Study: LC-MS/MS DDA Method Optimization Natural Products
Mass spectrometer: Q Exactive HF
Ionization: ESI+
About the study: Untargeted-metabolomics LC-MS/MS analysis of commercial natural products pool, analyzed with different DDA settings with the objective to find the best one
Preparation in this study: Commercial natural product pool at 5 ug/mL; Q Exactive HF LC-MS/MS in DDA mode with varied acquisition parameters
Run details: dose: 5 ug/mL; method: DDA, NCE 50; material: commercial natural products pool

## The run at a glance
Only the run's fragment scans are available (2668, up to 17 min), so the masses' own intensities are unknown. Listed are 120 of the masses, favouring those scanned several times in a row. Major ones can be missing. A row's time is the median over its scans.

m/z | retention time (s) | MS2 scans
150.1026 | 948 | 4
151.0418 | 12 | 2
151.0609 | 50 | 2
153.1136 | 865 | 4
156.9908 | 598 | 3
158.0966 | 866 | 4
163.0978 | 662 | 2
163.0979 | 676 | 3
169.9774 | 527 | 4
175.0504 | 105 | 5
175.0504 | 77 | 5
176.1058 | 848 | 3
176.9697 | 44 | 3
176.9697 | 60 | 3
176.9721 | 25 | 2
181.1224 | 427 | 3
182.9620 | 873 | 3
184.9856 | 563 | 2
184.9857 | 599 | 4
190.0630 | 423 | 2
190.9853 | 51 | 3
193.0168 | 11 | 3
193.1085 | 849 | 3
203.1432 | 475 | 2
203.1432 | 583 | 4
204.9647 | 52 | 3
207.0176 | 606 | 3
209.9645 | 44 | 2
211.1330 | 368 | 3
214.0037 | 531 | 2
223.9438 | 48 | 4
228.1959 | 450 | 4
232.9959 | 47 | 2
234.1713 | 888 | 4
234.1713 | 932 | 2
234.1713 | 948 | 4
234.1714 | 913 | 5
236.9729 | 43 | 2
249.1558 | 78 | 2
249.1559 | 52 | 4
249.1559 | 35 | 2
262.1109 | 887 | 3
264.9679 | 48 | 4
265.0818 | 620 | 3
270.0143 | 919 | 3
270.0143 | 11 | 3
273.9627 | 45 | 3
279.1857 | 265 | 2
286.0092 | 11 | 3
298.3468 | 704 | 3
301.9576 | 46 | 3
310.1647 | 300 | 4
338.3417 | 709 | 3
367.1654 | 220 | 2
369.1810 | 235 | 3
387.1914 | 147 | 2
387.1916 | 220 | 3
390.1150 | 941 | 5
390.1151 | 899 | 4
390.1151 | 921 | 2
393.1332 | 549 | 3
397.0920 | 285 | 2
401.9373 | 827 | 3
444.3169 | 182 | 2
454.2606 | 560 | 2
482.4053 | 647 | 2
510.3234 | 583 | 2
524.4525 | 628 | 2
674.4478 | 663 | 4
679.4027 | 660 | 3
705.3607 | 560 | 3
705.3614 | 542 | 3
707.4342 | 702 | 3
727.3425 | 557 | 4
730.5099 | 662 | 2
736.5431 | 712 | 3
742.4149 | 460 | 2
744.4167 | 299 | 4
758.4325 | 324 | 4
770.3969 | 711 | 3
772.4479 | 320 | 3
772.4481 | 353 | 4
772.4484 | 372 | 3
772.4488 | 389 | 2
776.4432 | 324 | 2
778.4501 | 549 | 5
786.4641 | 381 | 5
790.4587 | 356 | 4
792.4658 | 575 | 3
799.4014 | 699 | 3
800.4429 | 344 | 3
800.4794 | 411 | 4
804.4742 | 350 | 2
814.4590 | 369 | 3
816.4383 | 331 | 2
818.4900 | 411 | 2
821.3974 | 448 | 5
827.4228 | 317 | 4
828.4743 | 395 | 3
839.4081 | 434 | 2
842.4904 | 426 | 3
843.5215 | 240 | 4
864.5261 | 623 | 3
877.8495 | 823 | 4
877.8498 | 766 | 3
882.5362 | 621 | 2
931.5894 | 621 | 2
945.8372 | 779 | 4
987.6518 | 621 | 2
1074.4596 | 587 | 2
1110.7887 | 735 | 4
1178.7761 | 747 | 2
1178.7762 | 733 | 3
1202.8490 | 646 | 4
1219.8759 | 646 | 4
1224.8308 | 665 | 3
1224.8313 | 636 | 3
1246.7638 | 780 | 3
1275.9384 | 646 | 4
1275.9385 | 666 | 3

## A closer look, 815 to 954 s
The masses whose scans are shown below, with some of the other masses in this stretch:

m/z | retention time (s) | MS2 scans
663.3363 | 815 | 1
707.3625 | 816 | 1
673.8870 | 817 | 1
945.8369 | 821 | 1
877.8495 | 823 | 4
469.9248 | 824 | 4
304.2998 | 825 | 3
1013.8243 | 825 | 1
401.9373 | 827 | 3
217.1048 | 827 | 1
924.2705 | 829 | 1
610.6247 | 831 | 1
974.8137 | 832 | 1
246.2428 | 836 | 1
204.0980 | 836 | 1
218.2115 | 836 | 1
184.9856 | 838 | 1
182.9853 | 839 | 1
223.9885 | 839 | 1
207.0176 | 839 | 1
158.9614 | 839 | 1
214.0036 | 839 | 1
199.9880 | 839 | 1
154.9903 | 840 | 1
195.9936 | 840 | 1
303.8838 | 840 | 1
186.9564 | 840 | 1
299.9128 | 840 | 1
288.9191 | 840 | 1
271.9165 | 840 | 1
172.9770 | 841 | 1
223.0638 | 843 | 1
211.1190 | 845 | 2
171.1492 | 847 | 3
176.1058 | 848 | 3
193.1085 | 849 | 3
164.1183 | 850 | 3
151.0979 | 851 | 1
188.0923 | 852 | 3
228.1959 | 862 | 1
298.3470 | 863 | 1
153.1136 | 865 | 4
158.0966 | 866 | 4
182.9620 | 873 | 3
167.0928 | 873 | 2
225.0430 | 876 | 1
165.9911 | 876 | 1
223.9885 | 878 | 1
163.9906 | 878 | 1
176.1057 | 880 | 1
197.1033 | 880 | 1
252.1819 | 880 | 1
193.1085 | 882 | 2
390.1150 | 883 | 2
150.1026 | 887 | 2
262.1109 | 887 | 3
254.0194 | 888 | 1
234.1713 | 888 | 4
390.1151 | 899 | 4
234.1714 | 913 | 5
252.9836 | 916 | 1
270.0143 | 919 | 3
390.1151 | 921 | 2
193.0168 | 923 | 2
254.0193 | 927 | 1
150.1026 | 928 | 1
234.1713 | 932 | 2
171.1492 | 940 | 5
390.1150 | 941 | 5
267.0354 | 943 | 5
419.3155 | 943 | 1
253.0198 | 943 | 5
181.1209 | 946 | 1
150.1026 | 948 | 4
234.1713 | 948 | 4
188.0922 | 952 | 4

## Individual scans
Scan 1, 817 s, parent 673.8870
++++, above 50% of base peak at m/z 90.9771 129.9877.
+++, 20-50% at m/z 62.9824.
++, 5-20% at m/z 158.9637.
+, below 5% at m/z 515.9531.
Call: Reads as inorganic or metal-containing ion.

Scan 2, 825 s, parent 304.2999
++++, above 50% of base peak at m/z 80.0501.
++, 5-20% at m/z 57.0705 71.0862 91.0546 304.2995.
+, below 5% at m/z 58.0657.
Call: [M]+ of C21H38N; a weak lead is Benzododecinium, CCCCCCCCCCCC[N+](C)(C)Cc1ccccc1 or something close to it.
Peaks: 304.2995 = C21H38N+ precursor | 91.0546 = C7H7+ | 80.0501 = C5H6N+ | 71.0862 = C5H11+ | 58.0657 = C3H8N+ | 57.0705 = C4H9+

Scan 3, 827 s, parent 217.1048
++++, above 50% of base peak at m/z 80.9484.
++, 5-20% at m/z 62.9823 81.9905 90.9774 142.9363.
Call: Reads as inorganic or metal-containing ion. This scan alone may not settle the call.

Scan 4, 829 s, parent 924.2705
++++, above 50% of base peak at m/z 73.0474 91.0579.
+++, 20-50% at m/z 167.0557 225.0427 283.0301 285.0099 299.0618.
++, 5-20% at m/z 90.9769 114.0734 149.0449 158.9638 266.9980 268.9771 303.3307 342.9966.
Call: Reads as siloxane background ion.

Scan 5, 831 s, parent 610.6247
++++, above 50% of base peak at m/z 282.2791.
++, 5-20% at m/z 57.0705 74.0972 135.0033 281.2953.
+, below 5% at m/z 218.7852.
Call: Candidate ion formulas, none certain: C38H80N3O2+ 0.32. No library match.

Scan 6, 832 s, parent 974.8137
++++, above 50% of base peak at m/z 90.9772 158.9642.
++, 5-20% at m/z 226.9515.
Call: Reads as salt cluster ion.

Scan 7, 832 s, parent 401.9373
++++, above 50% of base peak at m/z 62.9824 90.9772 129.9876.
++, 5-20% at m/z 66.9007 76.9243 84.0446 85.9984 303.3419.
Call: Reads as inorganic or metal-containing ion.

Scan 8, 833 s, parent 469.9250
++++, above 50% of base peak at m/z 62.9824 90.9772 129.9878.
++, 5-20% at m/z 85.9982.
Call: Reads as inorganic or metal-containing ion.

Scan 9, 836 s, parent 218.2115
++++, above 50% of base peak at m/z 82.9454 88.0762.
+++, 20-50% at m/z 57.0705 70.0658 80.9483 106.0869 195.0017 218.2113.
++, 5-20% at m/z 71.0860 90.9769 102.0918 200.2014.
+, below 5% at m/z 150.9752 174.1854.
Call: Ion formula C12H28NO2+; adduct and structure open.
Peaks: 218.2113 = C12H28NO2+ precursor | 200.2014 = C12H26NO+ loss of H2O | 174.1854 = C10H24NO+ loss of C2H4O | 71.0860 = C5H11+ | 57.0705 = C4H9+

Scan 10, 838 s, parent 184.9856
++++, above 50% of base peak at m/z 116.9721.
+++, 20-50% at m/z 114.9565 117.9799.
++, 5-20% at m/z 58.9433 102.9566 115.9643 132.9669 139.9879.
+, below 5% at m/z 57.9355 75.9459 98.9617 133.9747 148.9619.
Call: Reads as inorganic or metal-containing ion.

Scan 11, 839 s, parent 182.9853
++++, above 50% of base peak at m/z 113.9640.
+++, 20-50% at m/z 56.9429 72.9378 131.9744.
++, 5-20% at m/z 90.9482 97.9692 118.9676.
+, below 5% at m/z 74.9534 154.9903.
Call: Reads as inorganic or metal-containing ion.

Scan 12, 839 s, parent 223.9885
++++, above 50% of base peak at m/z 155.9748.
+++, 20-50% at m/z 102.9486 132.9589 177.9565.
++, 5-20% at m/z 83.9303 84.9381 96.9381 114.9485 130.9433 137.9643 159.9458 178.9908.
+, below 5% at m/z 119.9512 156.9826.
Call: Reads as inorganic or metal-containing ion.

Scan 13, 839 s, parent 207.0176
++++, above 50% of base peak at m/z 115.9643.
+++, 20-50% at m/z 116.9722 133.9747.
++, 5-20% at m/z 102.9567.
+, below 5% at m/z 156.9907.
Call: Reads as inorganic or metal-containing ion.

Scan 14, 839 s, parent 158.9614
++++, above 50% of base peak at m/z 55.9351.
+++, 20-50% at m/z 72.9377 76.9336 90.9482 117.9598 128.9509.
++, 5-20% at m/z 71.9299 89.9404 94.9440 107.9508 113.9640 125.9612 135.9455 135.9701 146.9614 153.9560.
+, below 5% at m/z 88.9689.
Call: Reads as salt cluster ion.

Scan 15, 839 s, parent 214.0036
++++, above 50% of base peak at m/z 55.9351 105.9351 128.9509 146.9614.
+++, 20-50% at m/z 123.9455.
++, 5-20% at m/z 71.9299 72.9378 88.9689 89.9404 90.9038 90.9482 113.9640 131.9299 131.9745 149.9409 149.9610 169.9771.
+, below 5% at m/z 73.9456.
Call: Reads as inorganic or metal-containing ion.

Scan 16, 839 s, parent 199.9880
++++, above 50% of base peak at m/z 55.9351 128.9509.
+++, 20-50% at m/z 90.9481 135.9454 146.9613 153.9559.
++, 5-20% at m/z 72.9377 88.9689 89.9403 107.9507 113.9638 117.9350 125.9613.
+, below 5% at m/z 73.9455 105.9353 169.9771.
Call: Reads as inorganic or metal-containing ion.

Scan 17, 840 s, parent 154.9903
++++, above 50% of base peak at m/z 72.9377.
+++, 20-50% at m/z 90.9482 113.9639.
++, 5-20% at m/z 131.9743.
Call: Reads as inorganic or metal-containing ion.

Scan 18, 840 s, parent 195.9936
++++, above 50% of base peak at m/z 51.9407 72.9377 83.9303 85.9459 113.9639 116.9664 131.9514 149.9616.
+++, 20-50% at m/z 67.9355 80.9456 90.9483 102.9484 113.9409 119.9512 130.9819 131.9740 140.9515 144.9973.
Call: Reads as inorganic or metal-containing ion.

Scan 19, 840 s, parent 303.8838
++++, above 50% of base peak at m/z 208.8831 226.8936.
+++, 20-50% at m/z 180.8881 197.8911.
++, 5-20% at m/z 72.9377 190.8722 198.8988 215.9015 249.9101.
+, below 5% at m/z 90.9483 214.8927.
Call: Reads as inorganic or metal-containing ion.

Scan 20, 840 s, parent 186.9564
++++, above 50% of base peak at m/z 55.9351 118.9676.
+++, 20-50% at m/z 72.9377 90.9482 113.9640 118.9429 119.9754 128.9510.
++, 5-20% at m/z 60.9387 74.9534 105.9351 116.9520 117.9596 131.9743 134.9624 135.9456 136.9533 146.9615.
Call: Reads as inorganic or metal-containing ion.

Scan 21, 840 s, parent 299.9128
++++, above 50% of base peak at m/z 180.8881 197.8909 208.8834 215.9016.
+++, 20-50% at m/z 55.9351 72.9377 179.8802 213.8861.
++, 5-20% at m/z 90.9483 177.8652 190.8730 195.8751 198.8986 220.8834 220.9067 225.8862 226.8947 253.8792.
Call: Reads as inorganic or metal-containing ion.

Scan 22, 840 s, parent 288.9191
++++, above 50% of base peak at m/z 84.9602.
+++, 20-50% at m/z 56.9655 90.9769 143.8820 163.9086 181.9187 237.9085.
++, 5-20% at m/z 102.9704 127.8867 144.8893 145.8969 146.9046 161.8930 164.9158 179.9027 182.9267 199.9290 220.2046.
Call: Reads as inorganic or metal-containing ion.

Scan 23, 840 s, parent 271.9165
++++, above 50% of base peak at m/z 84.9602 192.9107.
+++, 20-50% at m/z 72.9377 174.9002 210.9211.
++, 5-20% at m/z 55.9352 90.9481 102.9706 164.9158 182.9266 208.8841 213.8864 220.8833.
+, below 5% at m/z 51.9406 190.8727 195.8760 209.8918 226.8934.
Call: Reads as inorganic or metal-containing ion.

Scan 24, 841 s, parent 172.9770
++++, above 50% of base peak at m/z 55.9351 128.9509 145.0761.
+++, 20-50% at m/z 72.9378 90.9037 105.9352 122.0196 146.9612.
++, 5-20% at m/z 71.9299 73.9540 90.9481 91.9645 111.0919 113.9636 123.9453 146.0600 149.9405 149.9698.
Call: Reads as inorganic or metal-containing ion.

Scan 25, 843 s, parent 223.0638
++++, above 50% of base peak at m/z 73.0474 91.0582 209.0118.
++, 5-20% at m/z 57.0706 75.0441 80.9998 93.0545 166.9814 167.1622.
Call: Reads as metal adduct ion.

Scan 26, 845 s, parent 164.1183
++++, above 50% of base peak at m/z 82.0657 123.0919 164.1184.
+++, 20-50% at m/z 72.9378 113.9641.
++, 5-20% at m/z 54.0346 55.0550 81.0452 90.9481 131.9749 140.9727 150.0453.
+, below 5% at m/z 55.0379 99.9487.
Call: Ion formula C9H14N3+; adduct and structure open. This scan alone may not settle the call.
Peaks: 164.1184 = C9H14N3+ precursor | 123.0919 = C7H11N2+ loss of C2H3N | 82.0657 = C5H8N+ loss of C4H6N2 | 81.0452 = C4H5N2+ loss of C5H9N | 55.0550 = C4H7+ | 54.0346 = C3H4N+

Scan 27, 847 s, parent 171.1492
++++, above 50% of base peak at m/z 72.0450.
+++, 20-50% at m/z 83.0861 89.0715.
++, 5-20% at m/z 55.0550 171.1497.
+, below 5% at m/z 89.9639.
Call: Ion C9H19N2O+, likely [M+H]+ of C9H18N2O; structure open.
Chance of each structure for C9H18N2O [M+H]+: 3-Cyclohexyl-1,1-dimethylurea, CN(C)C(=O)NC1CCCCC1: 0.15 | none of these: 0.85
Peaks: 171.1497 = C9H19N2O+ precursor | 89.0715 = C3H9N2O+ loss of C6H10 | 83.0861 = C6H11+ loss of C3H8N2O | 72.0450 = C3H6NO+ loss of C6H13N | 55.0550 = C4H7+

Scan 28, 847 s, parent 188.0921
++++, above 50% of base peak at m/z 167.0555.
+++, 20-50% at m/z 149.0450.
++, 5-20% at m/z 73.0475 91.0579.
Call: Reads as siloxane background ion.

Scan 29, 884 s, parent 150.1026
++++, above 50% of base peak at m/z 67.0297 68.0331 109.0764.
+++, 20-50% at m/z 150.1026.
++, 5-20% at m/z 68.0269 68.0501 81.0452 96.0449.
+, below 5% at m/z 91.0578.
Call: Ion formula C8H12N3+; adduct and structure open. This scan alone may not settle the call.
Peaks: 150.1026 = C8H12N3+ precursor | 109.0764 = C6H9N2+ loss of C2H3N | 81.0452 = C4H5N2+ loss of C4H7N | 68.0501 = C4H6N+ loss of C4H6N2 | 67.0297 = C3H3N2+ loss of C5H9N

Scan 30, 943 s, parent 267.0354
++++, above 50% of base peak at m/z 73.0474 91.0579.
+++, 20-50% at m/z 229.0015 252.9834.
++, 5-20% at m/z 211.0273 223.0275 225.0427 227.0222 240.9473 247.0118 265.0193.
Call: Reads as inorganic or metal-containing ion. This scan alone may not settle the call.

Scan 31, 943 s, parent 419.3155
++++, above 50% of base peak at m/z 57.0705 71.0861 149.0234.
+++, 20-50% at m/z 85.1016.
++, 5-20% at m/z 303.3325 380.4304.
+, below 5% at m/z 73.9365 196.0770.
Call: Ion C26H43O4+, likely [M+H]+ of C26H42O4; structure open.
Peaks: 149.0234 = C8H5O3+ | 85.1016 = C6H13+ | 71.0861 = C5H11+ | 57.0705 = C4H9+

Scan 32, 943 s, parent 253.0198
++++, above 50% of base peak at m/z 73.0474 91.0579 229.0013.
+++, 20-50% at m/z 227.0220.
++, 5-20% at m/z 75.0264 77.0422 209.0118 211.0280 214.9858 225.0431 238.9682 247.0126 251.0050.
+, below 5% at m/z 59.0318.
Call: Probably not a sample metabolite as such: iron adduct ion, FeC7H17O4S+.

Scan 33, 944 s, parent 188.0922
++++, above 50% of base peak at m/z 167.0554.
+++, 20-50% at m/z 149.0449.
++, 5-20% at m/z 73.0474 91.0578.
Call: Reads as siloxane background ion.

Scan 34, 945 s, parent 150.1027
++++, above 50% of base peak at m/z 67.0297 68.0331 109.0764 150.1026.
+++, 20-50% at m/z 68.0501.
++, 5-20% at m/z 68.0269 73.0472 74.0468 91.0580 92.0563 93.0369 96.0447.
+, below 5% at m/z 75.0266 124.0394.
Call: Ion formula C8H12N3+; adduct and structure open. This scan alone may not settle the call.
Peaks: 150.1026 = C8H12N3+ precursor | 109.0764 = C6H9N2+ loss of C2H3N | 68.0501 = C4H6N+ loss of C4H6N2 | 67.0297 = C3H3N2+ loss of C5H9N

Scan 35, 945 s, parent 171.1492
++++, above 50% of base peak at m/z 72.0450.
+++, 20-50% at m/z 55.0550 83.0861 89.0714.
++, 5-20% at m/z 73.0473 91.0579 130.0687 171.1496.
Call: Ion C9H19N2O+, likely [M+H]+ of C9H18N2O; structure open.
Chance of each structure for C9H18N2O [M+H]+: 3-Cyclohexyl-1,1-dimethylurea, CN(C)C(=O)NC1CCCCC1: 0.15 | none of these: 0.85
Peaks: 171.1496 = C9H19N2O+ precursor | 89.0714 = C3H9N2O+ loss of C6H10 | 83.0861 = C6H11+ loss of C3H8N2O | 72.0450 = C3H6NO+ loss of C6H13N | 55.0550 = C4H7+

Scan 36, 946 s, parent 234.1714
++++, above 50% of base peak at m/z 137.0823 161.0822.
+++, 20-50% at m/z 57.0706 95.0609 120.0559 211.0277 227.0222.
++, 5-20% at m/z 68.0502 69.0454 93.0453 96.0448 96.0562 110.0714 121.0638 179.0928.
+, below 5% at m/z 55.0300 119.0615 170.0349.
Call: Ion C12H20N5+, likely [M+H]+ of C12H19N5; structure open.
Peaks: 161.0822 = C8H9N4+ loss of C4H11N | 137.0823 = C6H9N4+ loss of C6H11N | 120.0559 = C6H6N3+ | 119.0615 = C7H7N2+ | 110.0714 = C5H8N3+ | 96.0562 = C4H6N3+ | 95.0609 = C5H7N2+ | 93.0453 = C5H5N2+ | 69.0454 = C3H5N2+ | 68.0502 = C4H6N+ | 57.0706 = C4H9+ | 55.0300 = C2H3N2+

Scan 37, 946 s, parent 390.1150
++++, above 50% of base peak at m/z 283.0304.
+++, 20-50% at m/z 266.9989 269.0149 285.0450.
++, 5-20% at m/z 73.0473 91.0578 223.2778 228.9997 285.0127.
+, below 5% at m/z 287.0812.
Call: Candidate ion formulas, none certain: C15H24N3O5S2+ 0.09. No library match.

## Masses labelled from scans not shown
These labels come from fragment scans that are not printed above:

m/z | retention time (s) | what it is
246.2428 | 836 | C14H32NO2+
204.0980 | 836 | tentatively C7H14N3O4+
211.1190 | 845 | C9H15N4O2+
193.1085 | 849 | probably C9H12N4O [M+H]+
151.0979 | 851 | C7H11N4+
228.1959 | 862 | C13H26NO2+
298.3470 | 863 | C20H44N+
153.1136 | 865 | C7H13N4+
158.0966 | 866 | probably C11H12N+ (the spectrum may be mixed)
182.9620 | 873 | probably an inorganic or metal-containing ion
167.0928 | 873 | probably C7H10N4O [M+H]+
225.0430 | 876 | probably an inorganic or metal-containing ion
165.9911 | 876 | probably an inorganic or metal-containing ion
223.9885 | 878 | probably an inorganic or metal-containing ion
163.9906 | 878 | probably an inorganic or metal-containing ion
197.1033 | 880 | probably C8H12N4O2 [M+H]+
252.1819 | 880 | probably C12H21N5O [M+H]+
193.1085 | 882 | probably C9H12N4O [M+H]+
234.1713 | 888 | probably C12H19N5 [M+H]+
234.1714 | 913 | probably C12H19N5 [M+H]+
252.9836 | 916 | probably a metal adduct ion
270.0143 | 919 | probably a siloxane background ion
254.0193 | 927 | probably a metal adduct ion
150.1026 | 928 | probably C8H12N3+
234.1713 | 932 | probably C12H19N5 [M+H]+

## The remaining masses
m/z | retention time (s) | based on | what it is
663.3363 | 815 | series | likely a PEG-type polymer or detergent, in a series with steps of C2H4O
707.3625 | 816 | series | likely a PEG-type polymer or detergent, in a series with steps of C2H4O
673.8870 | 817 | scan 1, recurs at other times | probably an inorganic or metal-containing ion (perhaps background, or a peak's tail)
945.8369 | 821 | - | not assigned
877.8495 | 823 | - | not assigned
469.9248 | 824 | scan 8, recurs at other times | probably an inorganic or metal-containing ion (perhaps background, or a peak's tail)
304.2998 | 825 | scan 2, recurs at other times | tentatively Benzododecinium or an isomer, C21H38N [M]+, usually a lab contaminant (perhaps background, or a peak's tail)
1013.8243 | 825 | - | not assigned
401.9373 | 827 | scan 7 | probably an inorganic or metal-containing ion
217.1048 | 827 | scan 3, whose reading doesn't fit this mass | not assigned
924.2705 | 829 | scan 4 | probably a siloxane background ion
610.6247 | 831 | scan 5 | not assigned
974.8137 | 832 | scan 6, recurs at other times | probably a salt cluster ion (perhaps background, or a peak's tail)
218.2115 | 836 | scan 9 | C12H28NO2+
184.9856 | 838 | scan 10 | probably an inorganic or metal-containing ion
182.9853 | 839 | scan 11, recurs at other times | probably an inorganic or metal-containing ion (perhaps background, or a peak's tail)
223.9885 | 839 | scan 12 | probably an inorganic or metal-containing ion
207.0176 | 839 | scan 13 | probably an inorganic or metal-containing ion
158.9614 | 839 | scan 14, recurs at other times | probably a salt cluster ion (perhaps background, or a peak's tail)
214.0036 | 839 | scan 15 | probably an inorganic or metal-containing ion
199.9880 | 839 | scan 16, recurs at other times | probably an inorganic or metal-containing ion (perhaps background, or a peak's tail)
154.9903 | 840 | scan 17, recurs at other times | probably an inorganic or metal-containing ion (perhaps background, or a peak's tail)
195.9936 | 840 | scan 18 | probably an inorganic or metal-containing ion
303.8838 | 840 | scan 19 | probably an inorganic or metal-containing ion
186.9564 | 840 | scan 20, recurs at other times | probably an inorganic or metal-containing ion (perhaps background, or a peak's tail)
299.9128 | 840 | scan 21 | probably an inorganic or metal-containing ion
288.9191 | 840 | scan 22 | probably an inorganic or metal-containing ion
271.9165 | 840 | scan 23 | probably an inorganic or metal-containing ion
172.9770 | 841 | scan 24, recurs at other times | probably an inorganic or metal-containing ion (perhaps background, or a peak's tail)
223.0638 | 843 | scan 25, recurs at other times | probably a metal adduct ion (perhaps background, or a peak's tail)
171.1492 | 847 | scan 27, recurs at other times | probably C9H18N2O [M+H]+ (perhaps background, or a peak's tail)
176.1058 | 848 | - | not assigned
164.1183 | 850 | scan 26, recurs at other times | probably C9H14N3+ (perhaps background, or a peak's tail)
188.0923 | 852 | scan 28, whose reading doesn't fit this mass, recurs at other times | not assigned (perhaps background, or a peak's tail)
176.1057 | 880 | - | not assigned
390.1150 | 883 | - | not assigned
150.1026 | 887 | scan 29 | probably C8H12N3+
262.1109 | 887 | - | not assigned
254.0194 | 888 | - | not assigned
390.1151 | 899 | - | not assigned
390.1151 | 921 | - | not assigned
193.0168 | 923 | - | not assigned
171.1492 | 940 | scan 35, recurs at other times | probably C9H18N2O [M+H]+ (perhaps background, or a peak's tail)
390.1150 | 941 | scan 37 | not assigned
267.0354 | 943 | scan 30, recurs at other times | probably an inorganic or metal-containing ion (perhaps background, or a peak's tail)
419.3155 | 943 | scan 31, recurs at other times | probably C26H42O4 [M+H]+ (perhaps background, or a peak's tail)
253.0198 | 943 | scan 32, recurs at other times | probably an iron adduct ion (perhaps background, or a peak's tail)
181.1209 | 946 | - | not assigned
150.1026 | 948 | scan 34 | probably C8H12N3+
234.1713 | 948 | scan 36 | probably C12H19N5 [M+H]+
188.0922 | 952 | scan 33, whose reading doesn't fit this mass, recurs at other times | not assigned (perhaps background, or a peak's tail)